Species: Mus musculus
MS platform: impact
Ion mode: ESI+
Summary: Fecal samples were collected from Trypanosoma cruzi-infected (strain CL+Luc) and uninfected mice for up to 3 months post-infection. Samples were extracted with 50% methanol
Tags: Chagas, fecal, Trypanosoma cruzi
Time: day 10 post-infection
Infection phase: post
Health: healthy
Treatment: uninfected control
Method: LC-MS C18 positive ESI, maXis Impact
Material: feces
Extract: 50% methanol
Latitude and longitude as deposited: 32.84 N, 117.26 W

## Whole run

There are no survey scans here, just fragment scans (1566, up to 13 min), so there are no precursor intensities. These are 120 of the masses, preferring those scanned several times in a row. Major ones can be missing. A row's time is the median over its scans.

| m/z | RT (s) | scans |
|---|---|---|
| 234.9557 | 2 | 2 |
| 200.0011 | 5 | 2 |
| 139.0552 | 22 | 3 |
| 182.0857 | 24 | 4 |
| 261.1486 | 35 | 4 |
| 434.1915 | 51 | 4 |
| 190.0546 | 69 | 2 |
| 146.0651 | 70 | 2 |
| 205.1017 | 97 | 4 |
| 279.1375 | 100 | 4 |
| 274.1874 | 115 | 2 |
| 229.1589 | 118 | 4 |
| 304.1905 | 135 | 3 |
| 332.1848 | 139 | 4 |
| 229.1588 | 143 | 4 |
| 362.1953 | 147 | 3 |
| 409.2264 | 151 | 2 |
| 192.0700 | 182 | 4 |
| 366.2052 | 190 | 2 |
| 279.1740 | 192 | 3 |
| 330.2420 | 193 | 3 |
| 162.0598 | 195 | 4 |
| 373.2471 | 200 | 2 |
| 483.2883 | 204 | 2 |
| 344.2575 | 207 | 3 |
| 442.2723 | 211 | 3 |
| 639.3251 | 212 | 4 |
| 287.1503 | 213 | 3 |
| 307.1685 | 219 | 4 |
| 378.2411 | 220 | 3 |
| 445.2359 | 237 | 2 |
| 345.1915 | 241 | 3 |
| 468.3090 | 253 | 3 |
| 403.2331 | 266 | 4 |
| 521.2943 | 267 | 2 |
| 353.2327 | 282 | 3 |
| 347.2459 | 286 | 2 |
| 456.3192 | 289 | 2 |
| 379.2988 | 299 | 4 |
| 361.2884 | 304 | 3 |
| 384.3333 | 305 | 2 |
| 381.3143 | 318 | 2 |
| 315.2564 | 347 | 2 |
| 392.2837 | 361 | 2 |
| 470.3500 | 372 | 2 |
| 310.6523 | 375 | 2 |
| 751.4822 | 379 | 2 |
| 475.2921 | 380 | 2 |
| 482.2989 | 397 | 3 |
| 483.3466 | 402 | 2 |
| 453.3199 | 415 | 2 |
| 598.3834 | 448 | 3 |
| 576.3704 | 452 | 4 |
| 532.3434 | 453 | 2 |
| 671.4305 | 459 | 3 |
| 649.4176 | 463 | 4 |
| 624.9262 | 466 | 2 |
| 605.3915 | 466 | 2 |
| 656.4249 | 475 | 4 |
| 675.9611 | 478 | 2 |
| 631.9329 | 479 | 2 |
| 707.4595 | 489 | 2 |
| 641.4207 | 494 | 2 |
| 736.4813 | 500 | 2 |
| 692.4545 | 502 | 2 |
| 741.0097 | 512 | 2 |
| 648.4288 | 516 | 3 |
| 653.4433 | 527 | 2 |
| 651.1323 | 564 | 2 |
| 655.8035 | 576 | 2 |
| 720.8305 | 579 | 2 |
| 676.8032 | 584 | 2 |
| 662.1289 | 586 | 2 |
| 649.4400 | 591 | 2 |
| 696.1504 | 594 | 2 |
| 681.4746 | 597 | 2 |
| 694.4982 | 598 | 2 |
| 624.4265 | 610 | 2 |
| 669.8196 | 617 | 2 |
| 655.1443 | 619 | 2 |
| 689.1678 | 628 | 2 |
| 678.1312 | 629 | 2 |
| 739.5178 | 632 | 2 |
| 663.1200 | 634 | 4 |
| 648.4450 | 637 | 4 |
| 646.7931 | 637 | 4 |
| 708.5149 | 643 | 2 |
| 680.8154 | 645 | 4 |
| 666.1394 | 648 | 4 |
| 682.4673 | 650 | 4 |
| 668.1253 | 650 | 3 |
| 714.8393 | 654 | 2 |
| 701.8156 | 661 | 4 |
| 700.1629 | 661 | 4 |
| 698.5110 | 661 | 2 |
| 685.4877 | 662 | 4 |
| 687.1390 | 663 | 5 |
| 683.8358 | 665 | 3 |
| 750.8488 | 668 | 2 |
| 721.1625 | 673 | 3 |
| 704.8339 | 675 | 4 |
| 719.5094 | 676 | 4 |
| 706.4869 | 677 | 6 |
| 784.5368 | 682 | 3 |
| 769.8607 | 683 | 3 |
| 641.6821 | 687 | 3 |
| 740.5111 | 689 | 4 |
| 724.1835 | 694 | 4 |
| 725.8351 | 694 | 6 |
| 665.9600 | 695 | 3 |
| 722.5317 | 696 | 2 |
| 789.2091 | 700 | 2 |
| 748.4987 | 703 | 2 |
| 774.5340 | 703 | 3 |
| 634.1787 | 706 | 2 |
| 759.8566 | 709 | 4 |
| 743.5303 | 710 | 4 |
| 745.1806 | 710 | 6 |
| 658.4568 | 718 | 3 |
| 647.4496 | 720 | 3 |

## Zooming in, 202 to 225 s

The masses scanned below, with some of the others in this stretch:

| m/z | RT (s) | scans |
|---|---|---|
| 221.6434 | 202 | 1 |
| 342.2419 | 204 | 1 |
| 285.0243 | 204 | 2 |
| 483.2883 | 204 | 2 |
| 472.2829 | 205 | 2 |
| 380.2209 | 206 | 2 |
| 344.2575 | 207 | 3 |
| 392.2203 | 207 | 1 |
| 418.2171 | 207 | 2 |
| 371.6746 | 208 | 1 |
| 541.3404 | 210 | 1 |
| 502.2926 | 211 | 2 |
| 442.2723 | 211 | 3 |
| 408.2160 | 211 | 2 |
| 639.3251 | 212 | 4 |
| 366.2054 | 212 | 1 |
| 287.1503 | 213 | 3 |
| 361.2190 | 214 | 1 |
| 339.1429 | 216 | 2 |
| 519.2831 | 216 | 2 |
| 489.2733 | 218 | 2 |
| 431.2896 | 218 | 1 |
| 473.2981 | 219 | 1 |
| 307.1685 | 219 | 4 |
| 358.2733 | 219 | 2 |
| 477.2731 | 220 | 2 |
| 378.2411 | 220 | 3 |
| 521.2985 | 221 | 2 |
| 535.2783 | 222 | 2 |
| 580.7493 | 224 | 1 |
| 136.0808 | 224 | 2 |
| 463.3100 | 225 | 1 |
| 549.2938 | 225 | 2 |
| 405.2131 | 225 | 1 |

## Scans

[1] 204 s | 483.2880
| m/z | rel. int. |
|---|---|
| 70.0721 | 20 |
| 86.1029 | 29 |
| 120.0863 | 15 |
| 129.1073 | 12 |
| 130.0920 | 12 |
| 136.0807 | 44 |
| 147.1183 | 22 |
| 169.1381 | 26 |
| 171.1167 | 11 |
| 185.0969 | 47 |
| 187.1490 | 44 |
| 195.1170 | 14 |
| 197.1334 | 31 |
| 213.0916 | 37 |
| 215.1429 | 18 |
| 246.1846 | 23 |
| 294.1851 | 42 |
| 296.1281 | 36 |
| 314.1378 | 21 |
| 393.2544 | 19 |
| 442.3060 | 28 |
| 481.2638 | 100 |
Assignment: Low-mass fragments fit 147.1183 C11H15+.

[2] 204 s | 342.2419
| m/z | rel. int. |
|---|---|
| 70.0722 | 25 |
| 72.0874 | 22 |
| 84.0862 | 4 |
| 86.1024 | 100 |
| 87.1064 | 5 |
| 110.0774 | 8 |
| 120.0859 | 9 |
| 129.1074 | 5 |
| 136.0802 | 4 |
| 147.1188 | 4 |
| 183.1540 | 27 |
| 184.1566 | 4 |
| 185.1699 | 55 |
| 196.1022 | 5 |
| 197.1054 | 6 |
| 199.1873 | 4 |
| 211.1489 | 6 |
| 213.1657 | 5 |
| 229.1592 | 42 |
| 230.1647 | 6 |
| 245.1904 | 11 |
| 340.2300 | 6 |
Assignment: Likely formula C17H31N3O4 ([M+H]+, ion C17H32N3O4+). Much of the strong signal is not assigned to this ion.

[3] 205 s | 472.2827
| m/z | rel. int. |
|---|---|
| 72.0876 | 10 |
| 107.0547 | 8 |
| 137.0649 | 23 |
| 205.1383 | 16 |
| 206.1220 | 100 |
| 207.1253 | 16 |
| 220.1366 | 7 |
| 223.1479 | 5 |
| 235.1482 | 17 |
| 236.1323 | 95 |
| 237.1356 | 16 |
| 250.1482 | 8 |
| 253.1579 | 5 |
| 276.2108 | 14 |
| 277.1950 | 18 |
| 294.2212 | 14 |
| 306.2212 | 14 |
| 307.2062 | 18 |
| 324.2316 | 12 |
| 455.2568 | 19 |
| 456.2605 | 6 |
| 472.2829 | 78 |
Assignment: Best ion formula, uncertain: C26H38N3O5+.
Candidates for C26H37N3O5 [M+H]+, with the chance of each: COc1cc(CCC(=O)NCCCN(CCCCN)C(=O)CCc2ccc(O)cc2)ccc1O (in silico) (0.07); COc1cc(CCC(=O)NCCCCNCCCNC(=O)CCc2ccc(O)cc2)ccc1O (in silico) (0.03); other (0.90)
Peak formulas, by exact mass: 220.1366: C13H18NO2+; 223.1479: C17H19+; 235.1482: C18H19+; 455.2568: C26H35N2O5+; 472.2829: precursor

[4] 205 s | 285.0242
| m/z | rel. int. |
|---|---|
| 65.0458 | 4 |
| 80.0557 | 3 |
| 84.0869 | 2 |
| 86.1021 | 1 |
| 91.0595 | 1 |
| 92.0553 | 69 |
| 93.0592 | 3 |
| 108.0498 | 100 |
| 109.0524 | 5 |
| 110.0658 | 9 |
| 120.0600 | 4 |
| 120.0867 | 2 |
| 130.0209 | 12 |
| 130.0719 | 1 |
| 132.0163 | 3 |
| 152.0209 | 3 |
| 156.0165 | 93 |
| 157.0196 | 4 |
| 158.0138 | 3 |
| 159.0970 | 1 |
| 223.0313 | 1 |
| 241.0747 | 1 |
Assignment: [M+H]+ of C10H9ClN4O2S, probably Sulfachloropyridazine, Nc1ccc(S(=O)(=O)Nc2ccc(Cl)nn2)cc1. Much of the strong signal is not assigned to this ion.

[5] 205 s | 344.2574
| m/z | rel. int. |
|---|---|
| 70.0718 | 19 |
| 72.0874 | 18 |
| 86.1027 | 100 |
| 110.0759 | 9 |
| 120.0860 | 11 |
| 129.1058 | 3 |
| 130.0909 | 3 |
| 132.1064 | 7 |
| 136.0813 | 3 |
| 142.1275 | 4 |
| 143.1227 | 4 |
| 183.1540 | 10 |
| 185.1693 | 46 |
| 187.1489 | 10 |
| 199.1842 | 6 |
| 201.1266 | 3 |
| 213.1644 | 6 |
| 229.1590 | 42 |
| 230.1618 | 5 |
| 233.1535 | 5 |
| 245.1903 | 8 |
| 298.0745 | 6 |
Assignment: Best ion formula, uncertain: C17H34N3O4+. This scan alone may not settle the call. Much of the strong signal is not assigned to this ion.

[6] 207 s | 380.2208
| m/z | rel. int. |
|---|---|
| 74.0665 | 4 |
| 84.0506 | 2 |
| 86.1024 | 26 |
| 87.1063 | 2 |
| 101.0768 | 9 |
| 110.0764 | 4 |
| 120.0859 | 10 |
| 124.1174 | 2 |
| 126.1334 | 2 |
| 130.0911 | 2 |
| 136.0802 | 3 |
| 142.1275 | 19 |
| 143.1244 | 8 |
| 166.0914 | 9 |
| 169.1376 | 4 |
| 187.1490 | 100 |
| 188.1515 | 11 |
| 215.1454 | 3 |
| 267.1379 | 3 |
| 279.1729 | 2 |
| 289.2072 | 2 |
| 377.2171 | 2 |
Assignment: Likely formula C19H29N3O5 ([M+H]+, ion C19H30N3O5+). Likely class: Polypeptides.
Candidates for C19H29N3O5 [M+H]+, with the chance of each: Thr-Leu-Phe, CC(C)CC(NC(=O)C(N)C(C)O)C(=O)NC(Cc1ccccc1)C(=O)O (0.12); Thr-Ile-Phe, CCC(C)C(NC(=O)C(N)C(C)O)C(=O)NC(Cc1ccccc1)C(=O)O (0.11); other (0.77)
Peak formulas, by exact mass: 187.1490: C14H19+

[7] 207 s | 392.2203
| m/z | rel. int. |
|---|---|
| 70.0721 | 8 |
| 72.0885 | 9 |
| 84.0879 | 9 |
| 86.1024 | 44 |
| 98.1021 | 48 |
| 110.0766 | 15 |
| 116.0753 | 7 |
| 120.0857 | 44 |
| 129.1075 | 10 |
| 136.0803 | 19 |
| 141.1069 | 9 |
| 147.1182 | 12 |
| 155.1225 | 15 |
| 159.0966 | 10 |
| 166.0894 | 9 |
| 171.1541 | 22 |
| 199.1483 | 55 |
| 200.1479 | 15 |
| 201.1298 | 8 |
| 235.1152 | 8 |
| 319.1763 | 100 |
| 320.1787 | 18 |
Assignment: Best ion formula, uncertain: C20H30N3O5+. This scan alone may not settle the call.

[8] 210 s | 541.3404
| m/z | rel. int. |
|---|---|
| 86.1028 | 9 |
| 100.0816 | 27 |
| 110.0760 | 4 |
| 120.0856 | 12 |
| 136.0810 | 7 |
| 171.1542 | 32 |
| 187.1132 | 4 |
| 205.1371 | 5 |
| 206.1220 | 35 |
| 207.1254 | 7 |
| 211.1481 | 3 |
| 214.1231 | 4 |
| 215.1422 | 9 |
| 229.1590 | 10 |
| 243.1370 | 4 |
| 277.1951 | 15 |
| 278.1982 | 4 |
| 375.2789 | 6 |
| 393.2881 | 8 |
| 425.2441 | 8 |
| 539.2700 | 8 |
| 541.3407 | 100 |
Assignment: Best ion formula, uncertain: C30H45N4O5+. This scan alone may not settle the call.

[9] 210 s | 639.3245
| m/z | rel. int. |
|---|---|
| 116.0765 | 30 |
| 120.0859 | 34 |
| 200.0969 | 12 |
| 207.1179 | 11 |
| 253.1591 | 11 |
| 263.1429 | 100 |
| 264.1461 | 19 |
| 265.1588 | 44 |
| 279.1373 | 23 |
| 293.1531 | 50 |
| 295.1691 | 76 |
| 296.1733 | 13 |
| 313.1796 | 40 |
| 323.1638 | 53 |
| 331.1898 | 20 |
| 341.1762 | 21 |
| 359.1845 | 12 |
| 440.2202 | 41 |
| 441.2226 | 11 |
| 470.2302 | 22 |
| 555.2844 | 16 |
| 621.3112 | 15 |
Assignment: Best ion formula, uncertain: C30H47N4O11+.
Candidates for C30H46N4O11 [M+H]+, with the chance of each: CC(C)CC(NC(=O)C(NCC(=O)C(O)C(O)C(O)CO)C(C)O)C(=O)NC(Cc1ccccc1)C(=O)N1CCCC1C(=O)O (in silico) (0.14); other (0.86)
Peak formulas, by exact mass: 207.1179: C16H15+; 253.1591: C18H21O+; 621.3112: C30H45N4O10+

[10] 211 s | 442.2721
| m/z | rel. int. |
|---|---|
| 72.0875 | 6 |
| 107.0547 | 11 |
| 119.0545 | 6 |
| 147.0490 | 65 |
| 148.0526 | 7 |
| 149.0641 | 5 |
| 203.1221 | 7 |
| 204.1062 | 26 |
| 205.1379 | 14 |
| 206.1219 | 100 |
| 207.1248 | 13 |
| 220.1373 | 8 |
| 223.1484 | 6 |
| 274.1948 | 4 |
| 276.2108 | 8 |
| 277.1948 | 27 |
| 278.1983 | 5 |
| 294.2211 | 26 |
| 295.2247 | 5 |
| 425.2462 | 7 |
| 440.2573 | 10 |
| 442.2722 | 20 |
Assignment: Composition C25H36N3O4+; not identified further. This scan alone may not settle the call. Much of the strong signal is not assigned to this ion.

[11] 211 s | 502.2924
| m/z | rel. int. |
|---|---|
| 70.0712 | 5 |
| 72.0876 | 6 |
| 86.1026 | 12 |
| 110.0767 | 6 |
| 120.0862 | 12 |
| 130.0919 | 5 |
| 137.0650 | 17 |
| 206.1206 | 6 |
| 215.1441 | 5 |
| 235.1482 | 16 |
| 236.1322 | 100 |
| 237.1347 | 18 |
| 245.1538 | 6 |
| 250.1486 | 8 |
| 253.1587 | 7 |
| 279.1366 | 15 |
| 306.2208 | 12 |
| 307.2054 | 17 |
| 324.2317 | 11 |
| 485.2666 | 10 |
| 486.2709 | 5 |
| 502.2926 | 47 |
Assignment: Best ion formula, uncertain: C27H40N3O6+.
Candidates for C27H39N3O6 [M+H]+, with the chance of each: COc1cc(CCC(=O)NCCCN(CCCCN)C(=O)CCc2ccc(O)c(OC)c2)ccc1O (in silico) (0.09); COc1cc(CCC(=O)NCCCCNCCCNC(=O)CCc2ccc(O)c(OC)c2)ccc1O (in silico) (0.04); other (0.87)
Peak formulas, by exact mass: 206.1206: C12H16NO2+; 215.1441: C15H19O+; 235.1482: C18H19+; 279.1366: C14H19N2O4+; 485.2666: C27H37N2O6+; 502.2926: precursor

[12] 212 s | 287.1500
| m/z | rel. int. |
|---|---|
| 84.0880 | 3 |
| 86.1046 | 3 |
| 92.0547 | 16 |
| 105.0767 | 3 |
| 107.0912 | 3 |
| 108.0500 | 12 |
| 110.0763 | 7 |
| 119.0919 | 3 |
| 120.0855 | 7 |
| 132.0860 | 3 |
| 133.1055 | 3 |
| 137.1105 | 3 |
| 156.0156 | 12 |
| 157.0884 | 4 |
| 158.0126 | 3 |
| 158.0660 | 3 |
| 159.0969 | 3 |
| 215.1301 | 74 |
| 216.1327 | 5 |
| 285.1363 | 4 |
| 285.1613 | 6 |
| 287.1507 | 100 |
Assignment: Likely formula C12H24O6 ([M+Na]+, ion C12H24NaO6+). Likely class: Carboxylic acids and derivatives. This scan alone may not settle the call.
Candidates for C12H24O6 [M+Na]+, with the chance of each: 3-[2-[2-(2-propoxyethoxy)ethoxy]ethoxy]propanoic acid, CCCOCCOCCOCCOCCC(=O)O (0.39); other (0.61)
Peak formulas, by exact mass: 215.1301: C11H19O4+; 287.1507: precursor

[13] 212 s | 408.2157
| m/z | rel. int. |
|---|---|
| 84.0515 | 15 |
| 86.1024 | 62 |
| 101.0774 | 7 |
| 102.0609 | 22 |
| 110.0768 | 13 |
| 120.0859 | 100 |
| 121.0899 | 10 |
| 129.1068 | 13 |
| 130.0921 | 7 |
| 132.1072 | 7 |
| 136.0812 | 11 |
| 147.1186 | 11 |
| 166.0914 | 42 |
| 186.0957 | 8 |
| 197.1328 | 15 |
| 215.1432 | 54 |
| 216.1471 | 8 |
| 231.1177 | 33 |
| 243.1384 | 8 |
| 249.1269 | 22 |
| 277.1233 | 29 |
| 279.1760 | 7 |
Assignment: Composition C20H30N3O6+; not identified further. This scan alone may not settle the call.

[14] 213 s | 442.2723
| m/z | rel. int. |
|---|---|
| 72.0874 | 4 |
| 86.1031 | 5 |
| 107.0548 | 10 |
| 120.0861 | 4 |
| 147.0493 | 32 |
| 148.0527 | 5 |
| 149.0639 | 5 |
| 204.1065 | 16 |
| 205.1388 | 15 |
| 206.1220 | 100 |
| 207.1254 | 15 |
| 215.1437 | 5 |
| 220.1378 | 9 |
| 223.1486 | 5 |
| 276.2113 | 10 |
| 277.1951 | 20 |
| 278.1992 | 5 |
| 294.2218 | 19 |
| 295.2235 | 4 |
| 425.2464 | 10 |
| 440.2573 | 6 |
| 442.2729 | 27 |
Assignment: Best ion formula, uncertain: C25H36N3O4+. This scan alone may not settle the call. Much of the strong signal is not assigned to this ion.

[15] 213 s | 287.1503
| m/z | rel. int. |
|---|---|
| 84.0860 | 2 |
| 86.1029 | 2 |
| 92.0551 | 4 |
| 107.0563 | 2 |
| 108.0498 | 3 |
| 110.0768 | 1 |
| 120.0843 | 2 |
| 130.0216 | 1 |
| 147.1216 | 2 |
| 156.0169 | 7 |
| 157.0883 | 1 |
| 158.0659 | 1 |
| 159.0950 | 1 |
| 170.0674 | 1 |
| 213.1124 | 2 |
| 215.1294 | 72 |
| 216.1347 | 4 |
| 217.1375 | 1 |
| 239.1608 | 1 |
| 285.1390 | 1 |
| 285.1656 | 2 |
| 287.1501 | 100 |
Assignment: Likely formula C12H24O6 ([M+Na]+, ion C12H24NaO6+). This scan alone may not settle the call.
Candidates for C12H24O6 [M+Na]+, with the chance of each: 3-[2-[2-(2-propoxyethoxy)ethoxy]ethoxy]propanoic acid, CCCOCCOCCOCCOCCC(=O)O (0.35); other (0.65)
Peak formulas, by exact mass: 215.1294: C11H19O4+; 287.1501: precursor

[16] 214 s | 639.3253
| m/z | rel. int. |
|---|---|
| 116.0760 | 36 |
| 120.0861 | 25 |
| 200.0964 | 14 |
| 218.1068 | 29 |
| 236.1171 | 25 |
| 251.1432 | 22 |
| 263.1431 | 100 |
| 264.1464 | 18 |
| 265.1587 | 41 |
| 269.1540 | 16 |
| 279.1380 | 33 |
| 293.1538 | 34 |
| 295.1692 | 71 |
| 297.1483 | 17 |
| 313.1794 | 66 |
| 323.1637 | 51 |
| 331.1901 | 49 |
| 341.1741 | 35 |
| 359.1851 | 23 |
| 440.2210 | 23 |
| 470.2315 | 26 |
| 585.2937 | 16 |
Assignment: Best ion formula, uncertain: C30H47N4O11+.
Candidates for C30H46N4O11 [M+H]+, with the chance of each: CC(C)CC(NC(=O)C(NCC(=O)C(O)C(O)C(O)CO)C(C)O)C(=O)NC(Cc1ccccc1)C(=O)N1CCCC1C(=O)O (in silico) (0.14); other (0.86)
Peak formulas, by exact mass: 269.1540: C18H21O2+; 585.2937: C30H41N4O8+

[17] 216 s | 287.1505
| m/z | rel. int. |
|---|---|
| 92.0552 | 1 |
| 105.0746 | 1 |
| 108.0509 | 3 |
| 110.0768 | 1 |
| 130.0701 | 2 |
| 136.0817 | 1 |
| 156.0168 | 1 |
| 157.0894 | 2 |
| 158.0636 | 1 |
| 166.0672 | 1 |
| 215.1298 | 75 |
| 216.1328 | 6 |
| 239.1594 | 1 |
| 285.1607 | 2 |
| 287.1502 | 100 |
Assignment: Likely formula C12H24O6 ([M+Na]+, ion C12H24NaO6+). This scan alone may not settle the call.
Candidates for C12H24O6 [M+Na]+, with the chance of each: 3-[2-[2-(2-propoxyethoxy)ethoxy]ethoxy]propanoic acid, CCCOCCOCCOCCOCCC(=O)O (0.31); other (0.69)
Peak formulas, by exact mass: 215.1298: C11H19O4+; 287.1502: precursor

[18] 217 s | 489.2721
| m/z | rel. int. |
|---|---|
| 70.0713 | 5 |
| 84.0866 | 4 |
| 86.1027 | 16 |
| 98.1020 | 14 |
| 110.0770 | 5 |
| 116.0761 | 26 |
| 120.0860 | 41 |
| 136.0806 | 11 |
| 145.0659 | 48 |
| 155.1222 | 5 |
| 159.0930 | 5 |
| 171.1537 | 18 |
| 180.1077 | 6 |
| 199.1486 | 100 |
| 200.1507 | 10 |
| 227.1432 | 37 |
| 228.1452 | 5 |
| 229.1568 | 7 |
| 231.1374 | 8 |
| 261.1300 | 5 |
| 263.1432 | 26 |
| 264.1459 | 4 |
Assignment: Best ion formula, uncertain: C25H37N4O6+.
Peak formulas, by exact mass: 145.0659: C10H9O+; 159.0930: C10H11N2+; 199.1486: C15H19+; 227.1432: C16H19O+; 229.1568: C11H21N2O3+; 261.1300: C19H17O+

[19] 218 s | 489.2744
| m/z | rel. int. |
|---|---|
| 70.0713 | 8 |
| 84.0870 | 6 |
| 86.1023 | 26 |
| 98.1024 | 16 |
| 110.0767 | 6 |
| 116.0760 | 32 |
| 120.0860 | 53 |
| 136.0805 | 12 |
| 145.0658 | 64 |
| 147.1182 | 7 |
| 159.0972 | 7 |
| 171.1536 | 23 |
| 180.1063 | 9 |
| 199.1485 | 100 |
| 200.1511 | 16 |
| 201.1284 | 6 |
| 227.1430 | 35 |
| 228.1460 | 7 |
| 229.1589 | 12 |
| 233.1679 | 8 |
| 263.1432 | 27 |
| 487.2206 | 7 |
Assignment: Best ion formula, uncertain: C25H37N4O6+.
Peak formulas, by exact mass: 145.0658: C10H9O+; 147.1182: C11H15+; 199.1485: C15H19+; 201.1284: C14H17O+; 229.1589: C16H21O+; 233.1679: C14H21N2O+

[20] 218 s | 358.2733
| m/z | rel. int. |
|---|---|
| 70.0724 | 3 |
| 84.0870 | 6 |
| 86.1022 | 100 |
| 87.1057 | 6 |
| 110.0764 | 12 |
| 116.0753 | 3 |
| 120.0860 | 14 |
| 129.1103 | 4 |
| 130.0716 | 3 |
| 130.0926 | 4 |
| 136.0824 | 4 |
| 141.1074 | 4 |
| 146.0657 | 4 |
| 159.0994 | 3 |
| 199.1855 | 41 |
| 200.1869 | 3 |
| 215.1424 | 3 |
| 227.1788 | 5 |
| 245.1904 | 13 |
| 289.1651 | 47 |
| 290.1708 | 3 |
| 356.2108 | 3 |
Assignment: Best ion formula, uncertain: C18H36N3O4+. Much of the strong signal is not assigned to this ion.

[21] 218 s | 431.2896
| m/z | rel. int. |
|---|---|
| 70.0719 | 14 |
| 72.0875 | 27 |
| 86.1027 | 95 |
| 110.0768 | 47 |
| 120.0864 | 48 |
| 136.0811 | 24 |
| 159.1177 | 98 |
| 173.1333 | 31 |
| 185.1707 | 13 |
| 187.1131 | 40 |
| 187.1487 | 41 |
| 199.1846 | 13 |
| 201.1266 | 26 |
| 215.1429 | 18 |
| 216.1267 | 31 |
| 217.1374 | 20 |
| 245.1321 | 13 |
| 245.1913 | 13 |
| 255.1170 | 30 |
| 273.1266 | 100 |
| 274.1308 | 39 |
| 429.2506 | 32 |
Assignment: Low-mass fragments fit 159.1177 C12H15+.

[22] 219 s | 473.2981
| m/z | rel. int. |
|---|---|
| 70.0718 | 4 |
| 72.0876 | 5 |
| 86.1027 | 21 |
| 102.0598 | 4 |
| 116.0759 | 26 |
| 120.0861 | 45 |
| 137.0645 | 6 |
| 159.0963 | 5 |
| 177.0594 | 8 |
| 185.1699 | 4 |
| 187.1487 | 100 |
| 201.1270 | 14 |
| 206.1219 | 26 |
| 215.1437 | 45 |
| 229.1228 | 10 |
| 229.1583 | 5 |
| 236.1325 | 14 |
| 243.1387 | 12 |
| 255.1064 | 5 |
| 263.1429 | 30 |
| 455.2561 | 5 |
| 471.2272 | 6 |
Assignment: Likely formula C22H40N4O7 ([M+H]+, ion C22H41N4O7+). This scan alone may not settle the call.
Peak formulas, by exact mass: 187.1487: C14H19+; 215.1437: C15H19O+; 229.1228: C15H17O2+; 243.1387: C16H19O2+

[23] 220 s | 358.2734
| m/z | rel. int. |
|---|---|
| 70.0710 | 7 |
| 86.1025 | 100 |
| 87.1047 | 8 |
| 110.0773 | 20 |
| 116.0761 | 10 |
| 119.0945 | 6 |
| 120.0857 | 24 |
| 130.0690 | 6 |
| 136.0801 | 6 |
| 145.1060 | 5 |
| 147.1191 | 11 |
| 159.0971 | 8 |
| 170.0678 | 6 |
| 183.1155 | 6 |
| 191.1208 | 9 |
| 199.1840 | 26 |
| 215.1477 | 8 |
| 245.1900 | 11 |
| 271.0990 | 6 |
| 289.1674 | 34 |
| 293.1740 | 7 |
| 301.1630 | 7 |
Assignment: Best ion formula, uncertain: C18H36N3O4+. This scan alone may not settle the call. Much of the strong signal is not assigned to this ion.

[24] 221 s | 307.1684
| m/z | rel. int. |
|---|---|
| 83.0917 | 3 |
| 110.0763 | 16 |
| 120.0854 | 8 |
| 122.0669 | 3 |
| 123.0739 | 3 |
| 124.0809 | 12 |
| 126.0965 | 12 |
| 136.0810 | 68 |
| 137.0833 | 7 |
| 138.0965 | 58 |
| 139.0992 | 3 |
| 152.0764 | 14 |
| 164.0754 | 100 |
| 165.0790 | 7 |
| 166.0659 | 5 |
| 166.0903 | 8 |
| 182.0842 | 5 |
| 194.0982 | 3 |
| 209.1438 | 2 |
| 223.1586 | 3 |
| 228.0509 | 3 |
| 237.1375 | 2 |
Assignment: Composition C16H23N2O4+; not identified further. This scan alone may not settle the call. Much of the strong signal is not assigned to this ion.

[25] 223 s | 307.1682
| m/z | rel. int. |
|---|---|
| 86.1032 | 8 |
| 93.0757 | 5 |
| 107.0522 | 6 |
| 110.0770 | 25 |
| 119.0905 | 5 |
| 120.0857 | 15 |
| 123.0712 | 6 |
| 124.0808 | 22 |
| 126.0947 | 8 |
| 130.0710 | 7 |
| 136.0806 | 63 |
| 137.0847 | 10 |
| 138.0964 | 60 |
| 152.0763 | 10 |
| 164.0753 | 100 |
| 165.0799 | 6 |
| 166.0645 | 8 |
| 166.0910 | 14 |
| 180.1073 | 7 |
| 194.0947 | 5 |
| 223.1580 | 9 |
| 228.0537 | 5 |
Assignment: Best ion formula, uncertain: C16H23N2O4+. This scan alone may not settle the call. Much of the strong signal is not assigned to this ion.

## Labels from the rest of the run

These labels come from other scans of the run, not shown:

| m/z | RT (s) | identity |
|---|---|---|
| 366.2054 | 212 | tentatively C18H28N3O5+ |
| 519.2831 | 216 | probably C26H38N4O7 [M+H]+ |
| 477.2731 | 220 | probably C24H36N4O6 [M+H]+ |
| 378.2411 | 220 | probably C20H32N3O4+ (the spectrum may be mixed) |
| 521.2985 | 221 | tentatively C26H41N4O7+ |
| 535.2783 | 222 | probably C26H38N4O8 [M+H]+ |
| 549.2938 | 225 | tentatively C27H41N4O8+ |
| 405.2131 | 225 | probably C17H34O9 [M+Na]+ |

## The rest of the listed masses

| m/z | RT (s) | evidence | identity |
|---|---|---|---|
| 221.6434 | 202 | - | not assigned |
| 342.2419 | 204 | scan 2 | probably C17H31N3O4 [M+H]+ (the spectrum may be mixed) |
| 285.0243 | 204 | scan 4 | likely Sulfachloropyridazine, C10H9ClN4O2S [M+H]+ (the spectrum may be mixed), often an added standard |
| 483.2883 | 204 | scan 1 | not assigned |
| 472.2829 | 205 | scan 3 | tentatively C26H38N3O5+ |
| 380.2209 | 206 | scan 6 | probably C19H29N3O5 [M+H]+ |
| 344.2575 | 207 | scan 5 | tentatively C17H34N3O4+ (the spectrum may be mixed) |
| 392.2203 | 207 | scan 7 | tentatively C20H30N3O5+ |
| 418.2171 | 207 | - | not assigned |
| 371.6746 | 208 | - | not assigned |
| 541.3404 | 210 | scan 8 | tentatively C30H45N4O5+ |
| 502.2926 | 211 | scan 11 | tentatively C27H40N3O6+ |
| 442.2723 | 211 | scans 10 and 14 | probably C25H36N3O4+ (the spectrum may be mixed) |
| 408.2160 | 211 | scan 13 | probably C20H30N3O6+ |
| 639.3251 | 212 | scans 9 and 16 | tentatively C30H47N4O11+ |
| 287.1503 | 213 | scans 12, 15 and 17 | probably C12H24O6 [M+Na]+ |
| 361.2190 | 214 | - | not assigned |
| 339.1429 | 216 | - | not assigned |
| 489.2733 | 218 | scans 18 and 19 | tentatively C25H37N4O6+ |
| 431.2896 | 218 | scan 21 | not assigned |
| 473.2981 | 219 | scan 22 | probably C22H40N4O7 [M+H]+ |
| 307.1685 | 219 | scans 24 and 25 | probably C16H23N2O4+ (the spectrum may be mixed) |
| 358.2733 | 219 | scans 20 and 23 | tentatively C18H36N3O4+ (the spectrum may be mixed) |
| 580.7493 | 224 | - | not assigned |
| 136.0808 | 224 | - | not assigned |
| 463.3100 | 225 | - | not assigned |